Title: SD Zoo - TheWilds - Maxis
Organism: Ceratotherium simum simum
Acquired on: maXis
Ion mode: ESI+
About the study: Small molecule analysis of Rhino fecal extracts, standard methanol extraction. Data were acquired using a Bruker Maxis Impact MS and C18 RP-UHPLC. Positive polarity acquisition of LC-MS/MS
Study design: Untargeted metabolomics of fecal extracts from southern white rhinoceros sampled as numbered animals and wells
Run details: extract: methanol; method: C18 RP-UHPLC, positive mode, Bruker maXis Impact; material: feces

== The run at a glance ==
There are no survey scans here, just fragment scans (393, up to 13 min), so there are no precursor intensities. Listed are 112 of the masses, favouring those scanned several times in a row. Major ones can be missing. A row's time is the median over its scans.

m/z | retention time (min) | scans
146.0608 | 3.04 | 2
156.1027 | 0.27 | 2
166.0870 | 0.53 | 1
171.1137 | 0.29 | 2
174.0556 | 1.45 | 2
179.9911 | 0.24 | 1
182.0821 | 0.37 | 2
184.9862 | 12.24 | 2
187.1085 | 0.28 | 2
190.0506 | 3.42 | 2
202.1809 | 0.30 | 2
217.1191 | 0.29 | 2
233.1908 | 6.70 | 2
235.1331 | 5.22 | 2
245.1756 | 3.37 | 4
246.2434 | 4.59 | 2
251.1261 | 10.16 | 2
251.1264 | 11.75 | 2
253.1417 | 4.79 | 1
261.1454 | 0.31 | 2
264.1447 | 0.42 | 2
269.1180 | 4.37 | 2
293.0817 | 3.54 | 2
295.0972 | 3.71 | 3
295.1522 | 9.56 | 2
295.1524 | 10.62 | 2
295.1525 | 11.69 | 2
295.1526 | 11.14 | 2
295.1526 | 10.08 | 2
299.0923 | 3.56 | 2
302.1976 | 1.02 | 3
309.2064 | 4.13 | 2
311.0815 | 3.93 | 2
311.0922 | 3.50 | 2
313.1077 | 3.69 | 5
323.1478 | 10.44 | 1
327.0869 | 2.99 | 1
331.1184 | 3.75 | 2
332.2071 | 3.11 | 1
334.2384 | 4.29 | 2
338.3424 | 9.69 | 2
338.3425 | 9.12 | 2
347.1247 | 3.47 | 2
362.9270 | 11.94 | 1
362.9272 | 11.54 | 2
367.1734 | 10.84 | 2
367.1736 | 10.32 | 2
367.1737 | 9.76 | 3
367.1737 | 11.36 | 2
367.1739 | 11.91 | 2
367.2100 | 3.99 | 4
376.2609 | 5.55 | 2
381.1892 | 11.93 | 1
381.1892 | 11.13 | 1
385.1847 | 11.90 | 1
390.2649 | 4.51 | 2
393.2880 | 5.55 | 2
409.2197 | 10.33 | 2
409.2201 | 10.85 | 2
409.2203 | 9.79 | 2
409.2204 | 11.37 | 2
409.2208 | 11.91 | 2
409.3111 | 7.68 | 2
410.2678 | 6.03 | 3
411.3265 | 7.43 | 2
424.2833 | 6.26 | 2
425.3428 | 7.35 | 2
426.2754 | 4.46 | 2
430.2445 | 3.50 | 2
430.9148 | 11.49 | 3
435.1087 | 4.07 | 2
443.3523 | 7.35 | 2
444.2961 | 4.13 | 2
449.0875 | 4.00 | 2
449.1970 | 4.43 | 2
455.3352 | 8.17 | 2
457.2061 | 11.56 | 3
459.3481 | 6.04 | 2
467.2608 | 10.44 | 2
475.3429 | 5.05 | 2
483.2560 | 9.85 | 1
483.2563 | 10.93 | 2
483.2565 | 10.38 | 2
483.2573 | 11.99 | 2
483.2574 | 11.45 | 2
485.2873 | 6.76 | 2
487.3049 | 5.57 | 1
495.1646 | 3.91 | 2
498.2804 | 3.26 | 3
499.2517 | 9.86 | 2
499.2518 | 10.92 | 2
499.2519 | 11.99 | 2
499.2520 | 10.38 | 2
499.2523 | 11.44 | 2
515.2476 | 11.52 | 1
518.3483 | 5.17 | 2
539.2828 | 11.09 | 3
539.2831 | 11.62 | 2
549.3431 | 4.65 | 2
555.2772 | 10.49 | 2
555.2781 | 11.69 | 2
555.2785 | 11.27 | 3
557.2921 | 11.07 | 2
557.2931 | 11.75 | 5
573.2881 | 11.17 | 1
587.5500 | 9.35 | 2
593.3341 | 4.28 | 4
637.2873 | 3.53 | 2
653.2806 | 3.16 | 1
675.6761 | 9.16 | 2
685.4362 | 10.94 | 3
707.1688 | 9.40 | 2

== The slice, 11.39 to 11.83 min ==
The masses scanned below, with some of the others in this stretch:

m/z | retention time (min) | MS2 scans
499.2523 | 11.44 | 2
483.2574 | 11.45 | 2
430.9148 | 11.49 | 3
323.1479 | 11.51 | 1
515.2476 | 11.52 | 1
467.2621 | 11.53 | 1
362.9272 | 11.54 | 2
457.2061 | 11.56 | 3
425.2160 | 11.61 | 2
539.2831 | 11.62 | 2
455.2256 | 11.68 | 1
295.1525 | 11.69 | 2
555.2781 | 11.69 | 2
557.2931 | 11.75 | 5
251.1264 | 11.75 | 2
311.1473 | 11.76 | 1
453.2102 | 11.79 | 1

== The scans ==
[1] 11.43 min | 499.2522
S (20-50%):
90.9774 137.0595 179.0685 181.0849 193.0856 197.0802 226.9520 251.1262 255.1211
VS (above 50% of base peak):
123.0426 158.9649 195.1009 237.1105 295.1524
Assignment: Ion formula probably C23H40NaO10+.
Annotated peaks: 295.1524 C14H24NaO5+; 255.1211 C11H20NaO5+; 251.1262 C12H20NaO4+; 181.0849 C8H14NaO3+; 179.0685 C8H12NaO3+; 137.0595 C8H9O2+

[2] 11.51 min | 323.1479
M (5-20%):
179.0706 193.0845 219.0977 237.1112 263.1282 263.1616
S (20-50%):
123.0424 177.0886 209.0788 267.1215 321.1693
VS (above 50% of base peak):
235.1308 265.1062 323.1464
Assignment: Ion C15H24NaO6+, likely [M+Na]+ of C15H24O6; structure open. This scan alone may not settle the call.
Annotated peaks: 323.1464 precursor; 235.1308 C12H20NaO3+ loss of C3H4O3; 209.0788 C9H14NaO4+ loss of C6H10O2; 193.0845 C9H14NaO3+ loss of C6H10O3; 179.0706 C10H11O3+; 177.0886 C9H14NaO2+ loss of C6H10O4

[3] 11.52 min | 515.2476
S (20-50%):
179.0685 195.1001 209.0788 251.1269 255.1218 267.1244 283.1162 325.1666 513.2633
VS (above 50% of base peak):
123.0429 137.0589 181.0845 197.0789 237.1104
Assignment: Ion formula probably C23H40NaO11+. This scan alone may not settle the call.
Annotated peaks: 325.1666 C17H25O6+; 267.1244 C14H19O5+; 209.0788 C9H14NaO4+; 197.0789 C8H14NaO4+; 195.1001 C9H16NaO3+; 181.0845 C8H14NaO3+; 179.0685 C8H12NaO3+

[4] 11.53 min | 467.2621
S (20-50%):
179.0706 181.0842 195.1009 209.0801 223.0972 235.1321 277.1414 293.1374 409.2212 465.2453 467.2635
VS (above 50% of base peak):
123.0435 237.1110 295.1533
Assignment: No confident formula. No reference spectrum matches.

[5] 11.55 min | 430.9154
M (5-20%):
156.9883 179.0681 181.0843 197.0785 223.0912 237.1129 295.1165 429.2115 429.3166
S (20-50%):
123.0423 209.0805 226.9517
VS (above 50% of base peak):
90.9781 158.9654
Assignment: Reads as salt cluster ion. This scan alone may not settle the call.

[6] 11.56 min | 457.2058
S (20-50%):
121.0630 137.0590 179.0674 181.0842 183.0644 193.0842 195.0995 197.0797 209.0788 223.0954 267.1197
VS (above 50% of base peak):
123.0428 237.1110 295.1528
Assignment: Ion C20H34NaO10+, likely [M+Na]+ of C20H34O10; structure open. This scan alone may not settle the call.
Annotated peaks: 295.1528 C14H24NaO5+ loss of C6H10O5; 267.1197 C12H20NaO5+ loss of C8H14O5; 209.0788 C9H14NaO4+; 197.0797 C8H14NaO4+; 195.0995 C9H16NaO3+; 193.0842 C9H14NaO3+; 181.0842 C8H14NaO3+; 179.0674 C8H12NaO3+; 121.0630 C6H10NaO+

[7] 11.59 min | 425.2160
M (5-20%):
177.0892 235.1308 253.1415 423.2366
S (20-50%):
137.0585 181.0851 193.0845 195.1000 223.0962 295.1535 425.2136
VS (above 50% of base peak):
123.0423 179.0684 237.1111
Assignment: Ion C20H34NaO8+, likely [M+Na]+ of C20H34O8; structure open.
Annotated peaks: 425.2136 precursor; 253.1415 C12H22NaO4+ loss of C8H12O4; 235.1308 C12H20NaO3+ loss of C8H14O5; 195.1000 C9H16NaO3+; 193.0845 C9H14NaO3+; 179.0684 C8H12NaO3+; 177.0892 C9H14NaO2+; 137.0585 C6H10NaO2+

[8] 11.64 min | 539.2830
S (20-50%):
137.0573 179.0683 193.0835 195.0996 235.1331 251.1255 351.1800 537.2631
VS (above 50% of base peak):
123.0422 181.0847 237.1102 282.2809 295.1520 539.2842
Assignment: Ion formula probably C26H44NaO10+. This spectrum alone may not be enough to confirm it.
Annotated peaks: 539.2842 precursor; 295.1520 C14H24NaO5+; 251.1255 C12H20NaO4+; 195.0996 C9H16NaO3+; 193.0835 C9H14NaO3+; 181.0847 C8H14NaO3+; 179.0683 C8H12NaO3+; 137.0573 C6H10NaO2+

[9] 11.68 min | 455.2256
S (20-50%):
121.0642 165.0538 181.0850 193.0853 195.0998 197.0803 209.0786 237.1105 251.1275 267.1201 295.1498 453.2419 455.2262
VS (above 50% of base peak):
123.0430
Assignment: Ion C21H36NaO9+, likely [M+Na]+ of C21H36O9; structure open. This scan alone may not settle the call.
Annotated peaks: 455.2262 precursor; 267.1201 C12H20NaO5+ loss of C9H16O4; 209.0786 C9H14NaO4+; 195.0998 C9H16NaO3+; 121.0642 C8H9O+

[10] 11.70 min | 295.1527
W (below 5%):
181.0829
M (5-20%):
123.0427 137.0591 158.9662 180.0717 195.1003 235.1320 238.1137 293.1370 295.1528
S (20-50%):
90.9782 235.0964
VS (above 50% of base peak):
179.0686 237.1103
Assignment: Ion formula probably C14H24NaO5+.
Annotated peaks: 295.1528 precursor; 235.1320 C12H20NaO3+ loss of C2H4O2; 235.0964 C11H16NaO4+ loss of C3H8O; 195.1003 C9H16NaO3+ loss of C5H8O2; 181.0829 C8H14NaO3+ loss of C6H10O2; 179.0686 C8H12NaO3+ loss of C6H12O2; 90.9782 C3NaO2+
Ranked candidates for C14H24O5 [M+Na]+: 16% 1,2-bis[(4S)-2,2-dimethyl-1,3-dioxolan-4-yl]but-3-en-2-ol, C=CC(O)(CC1COC(C)(C)O1)C1COC(C)(C)O1; 84% not listed

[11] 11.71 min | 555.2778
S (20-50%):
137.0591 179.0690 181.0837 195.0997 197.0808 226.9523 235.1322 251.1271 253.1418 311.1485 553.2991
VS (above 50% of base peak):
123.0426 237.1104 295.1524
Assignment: Formula candidates: C26H44NaO11+, score 0.14. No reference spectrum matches.

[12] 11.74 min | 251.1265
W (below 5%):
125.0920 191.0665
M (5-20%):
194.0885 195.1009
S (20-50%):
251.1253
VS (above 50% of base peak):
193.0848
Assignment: Ion C12H20NaO4+, likely [M+Na]+ of C12H20O4; structure open.
Annotated peaks: 251.1253 precursor; 193.0848 C9H14NaO3+ loss of C3H6O

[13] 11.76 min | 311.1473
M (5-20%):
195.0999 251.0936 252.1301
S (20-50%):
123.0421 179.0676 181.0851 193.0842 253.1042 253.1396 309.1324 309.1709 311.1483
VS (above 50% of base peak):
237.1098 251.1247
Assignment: Ion formula probably C14H24NaO6+. This spectrum alone may not be enough to confirm it.
Annotated peaks: 311.1483 precursor; 253.1042 C11H18NaO5+ loss of C3H6O; 251.1247 C12H20NaO4+ loss of C2H4O2; 195.0999 C9H16NaO3+ loss of C5H8O3; 193.0842 C9H14NaO3+ loss of C5H10O3; 179.0676 C8H12NaO3+ loss of C6H12O3

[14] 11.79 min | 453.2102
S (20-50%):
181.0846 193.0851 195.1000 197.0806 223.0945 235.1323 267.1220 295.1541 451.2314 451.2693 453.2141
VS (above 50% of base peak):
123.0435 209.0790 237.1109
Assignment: Ion C21H34NaO9+, likely [M+Na]+ of C21H34O9; structure open.
Annotated peaks: 453.2141 precursor; 223.0945 C10H16NaO4+; 209.0790 C9H14NaO4+; 195.1000 C9H16NaO3+; 181.0846 C8H14NaO3+

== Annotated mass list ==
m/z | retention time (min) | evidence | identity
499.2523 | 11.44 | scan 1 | tentatively C23H40NaO10+
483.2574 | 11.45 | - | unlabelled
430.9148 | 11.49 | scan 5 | probably a salt cluster ion
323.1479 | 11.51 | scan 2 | probably C15H24O6 [M+Na]+
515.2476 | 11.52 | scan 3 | tentatively C23H40NaO11+
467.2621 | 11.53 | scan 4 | unlabelled
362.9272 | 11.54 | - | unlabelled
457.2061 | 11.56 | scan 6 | probably C20H34O10 [M+Na]+
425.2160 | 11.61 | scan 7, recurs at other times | probably C20H34O8 [M+Na]+ (perhaps background, or a peak's tail)
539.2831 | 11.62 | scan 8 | tentatively C26H44NaO10+
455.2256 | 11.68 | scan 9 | probably C21H36O9 [M+Na]+
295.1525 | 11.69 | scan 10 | tentatively C14H24NaO5+
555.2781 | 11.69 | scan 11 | unlabelled
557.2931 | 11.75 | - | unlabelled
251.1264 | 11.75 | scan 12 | probably C12H20O4 [M+Na]+
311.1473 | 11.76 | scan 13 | tentatively C14H24NaO6+
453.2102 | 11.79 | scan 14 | probably C21H34O9 [M+Na]+